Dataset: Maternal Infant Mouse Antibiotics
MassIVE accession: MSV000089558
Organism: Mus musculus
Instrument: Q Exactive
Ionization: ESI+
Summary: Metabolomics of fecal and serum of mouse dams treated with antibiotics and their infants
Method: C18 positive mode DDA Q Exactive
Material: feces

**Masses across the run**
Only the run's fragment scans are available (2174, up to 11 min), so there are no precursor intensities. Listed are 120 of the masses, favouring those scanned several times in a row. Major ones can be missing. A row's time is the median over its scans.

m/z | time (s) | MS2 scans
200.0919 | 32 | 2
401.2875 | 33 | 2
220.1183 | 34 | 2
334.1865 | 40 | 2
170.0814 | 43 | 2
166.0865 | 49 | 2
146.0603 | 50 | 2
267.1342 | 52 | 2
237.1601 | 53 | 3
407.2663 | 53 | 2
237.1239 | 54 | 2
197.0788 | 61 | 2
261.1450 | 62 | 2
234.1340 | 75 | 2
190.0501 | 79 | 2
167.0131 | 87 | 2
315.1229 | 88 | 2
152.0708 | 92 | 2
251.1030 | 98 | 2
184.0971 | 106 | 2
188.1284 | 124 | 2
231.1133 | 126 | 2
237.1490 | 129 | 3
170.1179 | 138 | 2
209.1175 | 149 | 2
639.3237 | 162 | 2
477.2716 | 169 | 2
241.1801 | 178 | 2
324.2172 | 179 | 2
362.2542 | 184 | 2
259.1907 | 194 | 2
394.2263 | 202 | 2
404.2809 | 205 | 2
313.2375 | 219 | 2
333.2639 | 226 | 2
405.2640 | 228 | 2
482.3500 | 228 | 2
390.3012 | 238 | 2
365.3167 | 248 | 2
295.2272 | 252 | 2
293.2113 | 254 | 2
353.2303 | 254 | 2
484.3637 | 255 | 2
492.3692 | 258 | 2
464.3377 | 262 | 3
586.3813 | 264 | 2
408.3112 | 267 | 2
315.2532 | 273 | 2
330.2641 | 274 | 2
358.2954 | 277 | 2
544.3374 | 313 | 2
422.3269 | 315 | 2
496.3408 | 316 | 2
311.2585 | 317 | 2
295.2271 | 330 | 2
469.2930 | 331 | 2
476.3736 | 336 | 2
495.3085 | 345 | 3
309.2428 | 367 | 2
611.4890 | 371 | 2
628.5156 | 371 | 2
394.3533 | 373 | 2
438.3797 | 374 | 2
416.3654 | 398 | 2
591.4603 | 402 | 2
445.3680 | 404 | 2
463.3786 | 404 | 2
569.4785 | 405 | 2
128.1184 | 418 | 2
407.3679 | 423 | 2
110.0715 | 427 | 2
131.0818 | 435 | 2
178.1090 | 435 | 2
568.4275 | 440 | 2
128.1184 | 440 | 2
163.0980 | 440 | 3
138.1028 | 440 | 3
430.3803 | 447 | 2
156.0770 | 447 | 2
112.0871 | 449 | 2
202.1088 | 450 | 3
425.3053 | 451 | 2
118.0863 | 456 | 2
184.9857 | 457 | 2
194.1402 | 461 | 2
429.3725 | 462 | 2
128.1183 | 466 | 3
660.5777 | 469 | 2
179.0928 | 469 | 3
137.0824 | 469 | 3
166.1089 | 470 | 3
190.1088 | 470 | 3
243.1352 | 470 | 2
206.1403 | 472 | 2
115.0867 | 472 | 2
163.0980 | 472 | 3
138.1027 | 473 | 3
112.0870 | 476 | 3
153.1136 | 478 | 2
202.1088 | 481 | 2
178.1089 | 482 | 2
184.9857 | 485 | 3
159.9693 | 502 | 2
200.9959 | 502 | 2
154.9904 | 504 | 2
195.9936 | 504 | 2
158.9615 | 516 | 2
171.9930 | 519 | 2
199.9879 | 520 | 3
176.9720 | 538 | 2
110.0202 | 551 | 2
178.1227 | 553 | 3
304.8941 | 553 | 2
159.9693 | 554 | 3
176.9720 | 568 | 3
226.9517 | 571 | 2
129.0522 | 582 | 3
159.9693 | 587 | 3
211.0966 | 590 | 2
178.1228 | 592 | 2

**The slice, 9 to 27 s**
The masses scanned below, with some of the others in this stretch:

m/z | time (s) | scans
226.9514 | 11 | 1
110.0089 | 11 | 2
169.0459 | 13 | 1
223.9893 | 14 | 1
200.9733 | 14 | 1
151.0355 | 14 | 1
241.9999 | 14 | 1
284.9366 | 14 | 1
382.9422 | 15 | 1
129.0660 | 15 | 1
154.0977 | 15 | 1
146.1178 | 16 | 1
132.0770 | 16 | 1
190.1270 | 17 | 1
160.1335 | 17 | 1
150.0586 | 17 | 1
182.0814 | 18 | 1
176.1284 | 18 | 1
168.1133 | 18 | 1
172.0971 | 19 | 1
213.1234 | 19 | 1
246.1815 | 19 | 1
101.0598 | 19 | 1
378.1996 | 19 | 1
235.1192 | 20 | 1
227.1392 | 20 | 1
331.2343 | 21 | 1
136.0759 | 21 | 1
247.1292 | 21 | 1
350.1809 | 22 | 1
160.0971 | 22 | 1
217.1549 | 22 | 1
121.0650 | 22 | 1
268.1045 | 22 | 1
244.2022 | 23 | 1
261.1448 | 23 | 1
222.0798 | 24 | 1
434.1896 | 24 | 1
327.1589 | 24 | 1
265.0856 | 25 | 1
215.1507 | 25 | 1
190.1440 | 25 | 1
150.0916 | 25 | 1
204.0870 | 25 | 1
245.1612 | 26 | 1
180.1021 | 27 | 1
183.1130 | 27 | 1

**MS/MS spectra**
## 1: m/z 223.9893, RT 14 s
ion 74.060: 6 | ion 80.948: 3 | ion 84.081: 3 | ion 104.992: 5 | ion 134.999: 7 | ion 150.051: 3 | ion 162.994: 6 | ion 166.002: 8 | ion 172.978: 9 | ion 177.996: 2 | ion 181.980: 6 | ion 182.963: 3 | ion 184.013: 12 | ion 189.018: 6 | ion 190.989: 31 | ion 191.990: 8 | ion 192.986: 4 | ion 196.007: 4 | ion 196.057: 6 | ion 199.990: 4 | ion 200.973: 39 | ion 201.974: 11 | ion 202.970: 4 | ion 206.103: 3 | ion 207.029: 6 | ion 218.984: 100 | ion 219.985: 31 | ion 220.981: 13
Reads as metal adduct ion.

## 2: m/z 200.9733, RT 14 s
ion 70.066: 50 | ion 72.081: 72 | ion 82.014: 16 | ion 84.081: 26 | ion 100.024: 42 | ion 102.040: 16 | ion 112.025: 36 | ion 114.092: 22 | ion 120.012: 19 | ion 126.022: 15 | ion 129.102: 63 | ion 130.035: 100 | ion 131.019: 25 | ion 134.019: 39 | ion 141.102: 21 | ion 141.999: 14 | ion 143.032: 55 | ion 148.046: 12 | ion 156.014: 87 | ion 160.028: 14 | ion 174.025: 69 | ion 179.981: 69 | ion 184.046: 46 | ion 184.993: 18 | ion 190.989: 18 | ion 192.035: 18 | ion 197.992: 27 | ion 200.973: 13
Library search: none. No formula scored well.

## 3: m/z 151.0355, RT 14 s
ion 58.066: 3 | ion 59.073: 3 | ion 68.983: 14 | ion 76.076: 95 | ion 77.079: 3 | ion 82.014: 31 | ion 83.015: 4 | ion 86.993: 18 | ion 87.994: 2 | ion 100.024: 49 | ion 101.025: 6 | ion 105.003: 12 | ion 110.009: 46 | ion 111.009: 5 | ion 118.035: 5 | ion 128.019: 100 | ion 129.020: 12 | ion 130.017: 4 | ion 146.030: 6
Probably not a sample metabolite as such: magnesium adduct ion, MgC5H7N2O2+. A better scan would help confirm this.

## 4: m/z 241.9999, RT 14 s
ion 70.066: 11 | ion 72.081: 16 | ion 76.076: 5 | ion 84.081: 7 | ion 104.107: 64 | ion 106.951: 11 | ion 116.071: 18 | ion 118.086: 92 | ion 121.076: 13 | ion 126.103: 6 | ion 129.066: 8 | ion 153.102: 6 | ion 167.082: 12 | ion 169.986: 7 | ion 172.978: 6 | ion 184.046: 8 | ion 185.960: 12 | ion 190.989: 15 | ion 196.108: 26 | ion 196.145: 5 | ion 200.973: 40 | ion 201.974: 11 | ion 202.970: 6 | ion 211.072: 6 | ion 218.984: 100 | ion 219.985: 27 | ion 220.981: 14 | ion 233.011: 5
Reads as inorganic or metal-containing ion. A better scan would help confirm this.

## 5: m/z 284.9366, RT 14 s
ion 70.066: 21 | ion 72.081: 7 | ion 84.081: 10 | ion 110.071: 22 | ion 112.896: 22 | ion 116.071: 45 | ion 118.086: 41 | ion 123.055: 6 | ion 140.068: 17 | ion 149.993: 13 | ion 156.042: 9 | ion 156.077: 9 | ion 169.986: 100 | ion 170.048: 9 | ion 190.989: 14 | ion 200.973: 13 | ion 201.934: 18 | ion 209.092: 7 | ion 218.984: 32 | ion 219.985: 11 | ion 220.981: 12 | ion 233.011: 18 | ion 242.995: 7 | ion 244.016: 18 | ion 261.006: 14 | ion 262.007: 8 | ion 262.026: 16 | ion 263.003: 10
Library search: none. No formula scored well. Fragments with one fitting formula: 84.081 C5H10N+, 72.081 C4H10N+, 70.066 C4H8N+.

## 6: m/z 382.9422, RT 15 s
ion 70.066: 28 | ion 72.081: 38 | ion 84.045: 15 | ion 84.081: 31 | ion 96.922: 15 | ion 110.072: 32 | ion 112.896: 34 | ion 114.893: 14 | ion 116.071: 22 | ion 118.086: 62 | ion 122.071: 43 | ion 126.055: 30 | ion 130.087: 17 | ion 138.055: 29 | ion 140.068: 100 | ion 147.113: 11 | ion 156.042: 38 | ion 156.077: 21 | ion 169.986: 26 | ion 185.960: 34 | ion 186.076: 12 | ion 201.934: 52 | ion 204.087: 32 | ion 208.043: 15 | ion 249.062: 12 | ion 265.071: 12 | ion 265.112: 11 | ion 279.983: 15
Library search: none. No formula scored well. Fragments with one fitting formula: 122.071 C6H8N3+, 118.086 C5H12NO2+, 110.072 C5H8N3+, 84.081 C5H10N+, 72.081 C4H10N+.

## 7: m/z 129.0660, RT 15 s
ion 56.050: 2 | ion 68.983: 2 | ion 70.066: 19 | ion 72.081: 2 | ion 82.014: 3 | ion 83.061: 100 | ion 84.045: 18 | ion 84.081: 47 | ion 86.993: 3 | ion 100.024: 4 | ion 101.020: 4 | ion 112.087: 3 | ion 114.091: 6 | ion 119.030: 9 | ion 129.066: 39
Tentative composition C5H9N2O2+. This ion alone may not settle the call.

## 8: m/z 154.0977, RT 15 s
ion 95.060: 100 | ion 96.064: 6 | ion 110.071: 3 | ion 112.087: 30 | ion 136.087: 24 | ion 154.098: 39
[M+H]+ of C7H11N3O, probably N-Acetylhistamine, CC(=O)NCCc1c[nH]cn1.
Structure candidates for C7H11N3O [M+H]+, most likely first:
N-Acetylhistamine, CC(=O)NCCc1c[nH]cn1: 0.88
something else: 0.12

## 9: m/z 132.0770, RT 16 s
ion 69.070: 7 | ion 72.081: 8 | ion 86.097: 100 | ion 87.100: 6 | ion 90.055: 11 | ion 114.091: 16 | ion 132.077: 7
The ion is C4H10N3O2+. Much of the strong signal is not assigned to this ion.

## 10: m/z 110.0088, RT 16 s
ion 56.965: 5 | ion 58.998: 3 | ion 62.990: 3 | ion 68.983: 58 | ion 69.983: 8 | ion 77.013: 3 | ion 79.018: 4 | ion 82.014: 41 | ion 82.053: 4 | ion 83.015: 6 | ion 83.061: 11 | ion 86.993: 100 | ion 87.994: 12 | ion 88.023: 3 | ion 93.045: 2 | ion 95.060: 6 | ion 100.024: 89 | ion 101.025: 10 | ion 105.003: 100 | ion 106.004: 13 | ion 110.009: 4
Probably not a sample metabolite as such: magnesium adduct ion, MgC3H4NO2+.

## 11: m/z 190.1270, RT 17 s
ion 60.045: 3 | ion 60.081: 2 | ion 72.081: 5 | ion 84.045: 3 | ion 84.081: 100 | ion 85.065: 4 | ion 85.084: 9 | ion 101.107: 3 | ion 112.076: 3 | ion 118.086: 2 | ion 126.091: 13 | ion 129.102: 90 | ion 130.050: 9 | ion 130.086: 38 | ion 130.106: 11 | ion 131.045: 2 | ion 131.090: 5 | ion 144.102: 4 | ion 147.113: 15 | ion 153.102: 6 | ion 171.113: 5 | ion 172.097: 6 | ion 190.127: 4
Ion C9H20NOS+, likely [M+H]+ of C9H19NOS; structure open. Much of the strong signal is not assigned to this ion.

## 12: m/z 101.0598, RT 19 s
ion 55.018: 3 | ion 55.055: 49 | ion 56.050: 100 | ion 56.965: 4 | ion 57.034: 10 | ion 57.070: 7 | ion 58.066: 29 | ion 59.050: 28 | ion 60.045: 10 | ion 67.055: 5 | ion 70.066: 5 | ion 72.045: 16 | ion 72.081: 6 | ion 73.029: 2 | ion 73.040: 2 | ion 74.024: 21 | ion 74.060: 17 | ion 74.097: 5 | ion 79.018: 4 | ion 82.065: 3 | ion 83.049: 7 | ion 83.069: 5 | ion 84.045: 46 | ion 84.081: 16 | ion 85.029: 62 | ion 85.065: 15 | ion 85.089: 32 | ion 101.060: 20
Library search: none. No formula scored well. Mass differences fit C2H2O to 59.050, CH2O2 to 55.055. Fragments with one fitting formula: 85.065 C5H9O+, 85.029 C4H5O2+, 72.045 C3H6NO+, 59.050 C3H7O+, 56.050 C3H6N+.

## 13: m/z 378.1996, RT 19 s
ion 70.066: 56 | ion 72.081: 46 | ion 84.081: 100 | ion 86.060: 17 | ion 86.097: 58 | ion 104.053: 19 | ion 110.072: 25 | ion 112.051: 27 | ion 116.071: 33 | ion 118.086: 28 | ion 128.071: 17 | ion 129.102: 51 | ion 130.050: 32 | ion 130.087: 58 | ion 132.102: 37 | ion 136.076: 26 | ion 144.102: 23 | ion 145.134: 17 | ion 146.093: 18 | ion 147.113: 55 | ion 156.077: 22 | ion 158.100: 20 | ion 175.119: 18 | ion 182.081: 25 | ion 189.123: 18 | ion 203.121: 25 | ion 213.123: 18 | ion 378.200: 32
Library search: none. No formula scored well. Mass differences fit C8H13NO5 to 175.119. Fragments with one fitting formula: 147.113 C6H15N2O2+, 130.087 C6H12NO2+, 86.097 C5H12N+, 84.081 C5H10N+, 70.066 C4H8N+.

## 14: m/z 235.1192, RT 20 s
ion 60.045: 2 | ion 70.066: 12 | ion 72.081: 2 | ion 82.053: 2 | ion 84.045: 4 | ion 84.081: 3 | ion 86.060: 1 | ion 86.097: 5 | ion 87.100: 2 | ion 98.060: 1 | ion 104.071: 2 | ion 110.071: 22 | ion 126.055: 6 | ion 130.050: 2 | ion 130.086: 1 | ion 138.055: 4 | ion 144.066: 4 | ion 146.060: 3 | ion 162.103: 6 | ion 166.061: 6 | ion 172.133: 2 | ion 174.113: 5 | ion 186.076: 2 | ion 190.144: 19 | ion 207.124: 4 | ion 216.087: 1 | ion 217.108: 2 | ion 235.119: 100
[M+H]+ of C11H14N4O2, probably Cyclo(his-pro), O=C1C(Cc2cnc[nH]2)N=C(O)C2CCCN12. Likely class: Carboxylic acids and derivatives.
Structure candidates for C11H14N4O2 [M+H]+, most likely first:
Cyclo(his-pro), O=C1C(Cc2cnc[nH]2)N=C(O)C2CCCN12: 0.79
something else: 0.21

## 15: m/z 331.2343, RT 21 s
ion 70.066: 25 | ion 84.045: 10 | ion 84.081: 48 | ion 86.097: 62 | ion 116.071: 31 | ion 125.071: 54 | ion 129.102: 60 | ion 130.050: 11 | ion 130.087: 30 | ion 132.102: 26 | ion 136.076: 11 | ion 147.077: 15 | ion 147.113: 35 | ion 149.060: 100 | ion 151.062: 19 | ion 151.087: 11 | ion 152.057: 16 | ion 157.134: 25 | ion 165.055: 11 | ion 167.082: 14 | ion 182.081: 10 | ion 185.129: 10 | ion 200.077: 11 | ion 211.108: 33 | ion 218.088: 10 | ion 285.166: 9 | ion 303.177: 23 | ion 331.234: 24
Ion C15H31N4O4+, likely [M+H]+ of C15H30N4O4; structure open.
Structure candidates for C15H30N4O4 [M+H]+, most likely first:
isoleucylalanyllysine, CCC(C)C(N)C(=O)NC(C)C(=O)NC(CCCCN)C(=O)O: 0.14
alanylleucyllysine, CC(C)CC(NC(=O)C(C)N)C(=O)NC(CCCCN)C(=O)O: 0.11
alanylisoleucyllysine, CCC(C)C(NC(=O)C(C)N)C(=O)NC(CCCCN)C(=O)O: 0.10
leucylalanyllysine, CC(C)CC(N)C(=O)NC(C)C(=O)NC(CCCCN)C(=O)O: 0.08
something else: 0.57

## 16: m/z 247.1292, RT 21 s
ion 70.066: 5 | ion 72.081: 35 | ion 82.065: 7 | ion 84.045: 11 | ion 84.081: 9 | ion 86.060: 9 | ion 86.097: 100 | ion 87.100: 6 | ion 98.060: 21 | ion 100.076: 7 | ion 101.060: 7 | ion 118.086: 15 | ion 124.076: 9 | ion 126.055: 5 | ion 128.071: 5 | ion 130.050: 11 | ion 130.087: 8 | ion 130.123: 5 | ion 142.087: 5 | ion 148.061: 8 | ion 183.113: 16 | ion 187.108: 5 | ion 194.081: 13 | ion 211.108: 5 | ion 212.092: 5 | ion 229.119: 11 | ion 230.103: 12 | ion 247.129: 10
Ion C10H19N2O5+, likely [M+H]+ of C10H18N2O5; structure open. Likely class: Carboxylic acids and derivatives.
Structure candidates for C10H18N2O5 [M+H]+, most likely first:
Ile-Asp, CCC(C)C(N)C(=O)NC(CC(=O)O)C(=O)O: 0.13
Leu-Asp, CC(C)CC(N)C(=O)NC(CC(=O)O)C(=O)O: 0.11
Asp-Ile, CCC(C)C(NC(=O)C(N)CC(=O)O)C(=O)O: 0.07
something else: 0.69

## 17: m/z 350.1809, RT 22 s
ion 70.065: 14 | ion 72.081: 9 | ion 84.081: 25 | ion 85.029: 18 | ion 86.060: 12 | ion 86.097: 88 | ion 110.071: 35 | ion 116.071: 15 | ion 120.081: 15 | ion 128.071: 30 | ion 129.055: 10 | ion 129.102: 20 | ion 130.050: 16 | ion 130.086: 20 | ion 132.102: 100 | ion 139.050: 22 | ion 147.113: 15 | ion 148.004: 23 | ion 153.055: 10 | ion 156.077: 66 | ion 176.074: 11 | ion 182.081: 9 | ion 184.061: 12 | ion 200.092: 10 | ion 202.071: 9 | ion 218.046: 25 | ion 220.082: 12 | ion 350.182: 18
Tentative composition C15H28NO8+. This ion alone may not settle the call.

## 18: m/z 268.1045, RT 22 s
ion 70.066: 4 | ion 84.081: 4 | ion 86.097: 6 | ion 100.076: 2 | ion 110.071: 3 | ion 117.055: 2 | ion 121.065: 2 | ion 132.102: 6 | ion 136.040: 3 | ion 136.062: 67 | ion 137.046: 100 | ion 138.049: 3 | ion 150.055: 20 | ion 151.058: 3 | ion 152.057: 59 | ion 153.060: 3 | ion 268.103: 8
[M+H]+ of C10H13N5O4, probably Adenosine, Nc1ncnc2c1ncn2C1OC(CO)C(O)C1O. Likely class: Purine nucleosides.
Structure candidates for C10H13N5O4 [M+H]+, most likely first:
Adenosine, Nc1ncnc2c1ncn2C1OC(CO)C(O)C1O: 0.77
something else: 0.23

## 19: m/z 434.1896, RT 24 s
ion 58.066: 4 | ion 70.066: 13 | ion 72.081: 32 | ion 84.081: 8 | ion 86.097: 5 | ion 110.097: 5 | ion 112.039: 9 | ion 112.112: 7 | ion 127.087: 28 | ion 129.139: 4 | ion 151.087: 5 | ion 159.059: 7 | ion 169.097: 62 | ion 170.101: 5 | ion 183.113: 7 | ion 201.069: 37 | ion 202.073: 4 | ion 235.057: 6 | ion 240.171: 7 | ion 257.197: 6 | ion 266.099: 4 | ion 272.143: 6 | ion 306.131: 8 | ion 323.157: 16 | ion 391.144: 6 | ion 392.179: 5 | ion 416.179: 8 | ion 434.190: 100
Fragment formulas: 169.097 C8H13N2O2+, 127.087 C6H11N2O+, 72.081 C4H10N+. Ion C17H32N5O4S2+, likely [M+H]+ of C17H31N5O4S2; structure open. Likely class: Carboxylic acids and derivatives.

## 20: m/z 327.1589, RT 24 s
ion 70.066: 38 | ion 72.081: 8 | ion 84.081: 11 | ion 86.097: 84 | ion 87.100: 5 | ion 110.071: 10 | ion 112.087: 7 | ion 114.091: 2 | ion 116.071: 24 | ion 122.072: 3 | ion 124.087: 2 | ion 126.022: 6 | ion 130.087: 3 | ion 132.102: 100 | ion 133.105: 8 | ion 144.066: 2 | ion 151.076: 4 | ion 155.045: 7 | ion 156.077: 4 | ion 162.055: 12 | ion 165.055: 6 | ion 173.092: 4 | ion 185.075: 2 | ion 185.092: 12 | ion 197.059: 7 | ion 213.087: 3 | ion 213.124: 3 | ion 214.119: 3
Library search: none. Ranked ion formulas (unconfirmed): C12H27N2O6S+, score 0.10. Fragments with one fitting formula: 132.102 C6H14NO2+, 116.071 C5H10NO2+, 86.097 C5H12N+, 84.081 C5H10N+, 70.066 C4H8N+.

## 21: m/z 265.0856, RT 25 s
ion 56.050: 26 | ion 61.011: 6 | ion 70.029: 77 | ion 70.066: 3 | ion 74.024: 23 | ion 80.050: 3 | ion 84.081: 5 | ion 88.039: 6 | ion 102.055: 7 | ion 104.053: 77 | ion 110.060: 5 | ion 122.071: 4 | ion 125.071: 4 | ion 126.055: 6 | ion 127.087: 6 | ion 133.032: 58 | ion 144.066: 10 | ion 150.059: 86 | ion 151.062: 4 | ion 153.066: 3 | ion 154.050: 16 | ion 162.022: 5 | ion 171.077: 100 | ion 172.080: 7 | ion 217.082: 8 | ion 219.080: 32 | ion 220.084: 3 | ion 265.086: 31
[M+H]+ of C9H16N2O5S, probably CSCCC(NC(=O)CC(N)C(=O)O)C(=O)O.
Structure candidates for C9H16N2O5S [M+H]+, most likely first:
CSCCC(NC(=O)CC(N)C(=O)O)C(=O)O: 0.79
something else: 0.21

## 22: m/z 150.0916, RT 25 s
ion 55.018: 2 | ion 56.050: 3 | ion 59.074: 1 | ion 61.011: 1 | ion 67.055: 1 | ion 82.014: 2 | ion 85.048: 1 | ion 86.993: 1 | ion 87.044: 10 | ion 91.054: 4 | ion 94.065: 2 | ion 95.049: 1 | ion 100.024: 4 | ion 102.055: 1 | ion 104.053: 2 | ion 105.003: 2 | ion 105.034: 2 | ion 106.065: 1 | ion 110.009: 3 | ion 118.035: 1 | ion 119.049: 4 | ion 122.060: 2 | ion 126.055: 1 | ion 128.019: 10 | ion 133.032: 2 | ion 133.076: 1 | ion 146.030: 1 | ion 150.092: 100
Assigned product ions: 119.049 C8H7O+, 94.065 C6H8N+, 91.054 C7H7+, 56.050 C3H6N+. Tentative composition C9H12NO+.

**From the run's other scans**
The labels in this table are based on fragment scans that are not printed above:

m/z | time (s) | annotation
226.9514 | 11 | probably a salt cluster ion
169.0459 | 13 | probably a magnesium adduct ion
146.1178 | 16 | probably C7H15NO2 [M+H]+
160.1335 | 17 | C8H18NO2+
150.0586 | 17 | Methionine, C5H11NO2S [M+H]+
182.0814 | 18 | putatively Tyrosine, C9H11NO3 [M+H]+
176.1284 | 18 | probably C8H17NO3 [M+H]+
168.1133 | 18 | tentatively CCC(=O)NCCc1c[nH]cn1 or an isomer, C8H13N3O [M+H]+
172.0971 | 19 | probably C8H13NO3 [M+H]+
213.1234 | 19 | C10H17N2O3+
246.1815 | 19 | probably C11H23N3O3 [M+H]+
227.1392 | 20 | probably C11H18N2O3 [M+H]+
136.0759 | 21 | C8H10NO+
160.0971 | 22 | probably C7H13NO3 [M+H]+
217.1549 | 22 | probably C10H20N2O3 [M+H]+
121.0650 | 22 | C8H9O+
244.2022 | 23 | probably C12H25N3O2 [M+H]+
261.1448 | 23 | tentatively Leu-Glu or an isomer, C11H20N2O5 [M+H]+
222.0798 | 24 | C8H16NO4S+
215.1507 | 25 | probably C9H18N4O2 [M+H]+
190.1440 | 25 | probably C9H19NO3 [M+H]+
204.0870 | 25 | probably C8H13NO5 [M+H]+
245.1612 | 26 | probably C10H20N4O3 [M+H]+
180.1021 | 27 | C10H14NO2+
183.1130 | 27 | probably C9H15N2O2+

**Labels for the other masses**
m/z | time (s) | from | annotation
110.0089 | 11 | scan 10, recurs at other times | probably a magnesium adduct ion (perhaps background, or a peak's tail)
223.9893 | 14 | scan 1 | probably a metal adduct ion
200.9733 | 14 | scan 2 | no label
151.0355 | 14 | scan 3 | probably a magnesium adduct ion
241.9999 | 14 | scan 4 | probably an inorganic or metal-containing ion
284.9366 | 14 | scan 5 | no label
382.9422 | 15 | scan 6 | no label
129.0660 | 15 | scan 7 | tentatively C5H9N2O2+
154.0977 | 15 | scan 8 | likely N-Acetylhistamine, C7H11N3O [M+H]+
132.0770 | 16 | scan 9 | probably C4H10N3O2+ (the spectrum may be mixed)
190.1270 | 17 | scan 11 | probably C9H19NOS [M+H]+ (the spectrum may be mixed)
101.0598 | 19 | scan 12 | no label
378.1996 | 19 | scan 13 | no label
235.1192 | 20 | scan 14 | likely Cyclo(his-pro), C11H14N4O2 [M+H]+
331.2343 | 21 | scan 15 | probably C15H30N4O4 [M+H]+
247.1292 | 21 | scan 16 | probably C10H18N2O5 [M+H]+
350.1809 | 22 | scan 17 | tentatively C15H28NO8+
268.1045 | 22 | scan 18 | likely Adenosine, C10H13N5O4 [M+H]+
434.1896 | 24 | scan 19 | probably C17H31N5O4S2 [M+H]+
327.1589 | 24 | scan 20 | no label
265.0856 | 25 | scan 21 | likely CSCCC(NC(=O)CC(N)C(=O)O)C(=O)O, C9H16N2O5S [M+H]+
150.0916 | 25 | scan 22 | tentatively C9H12NO+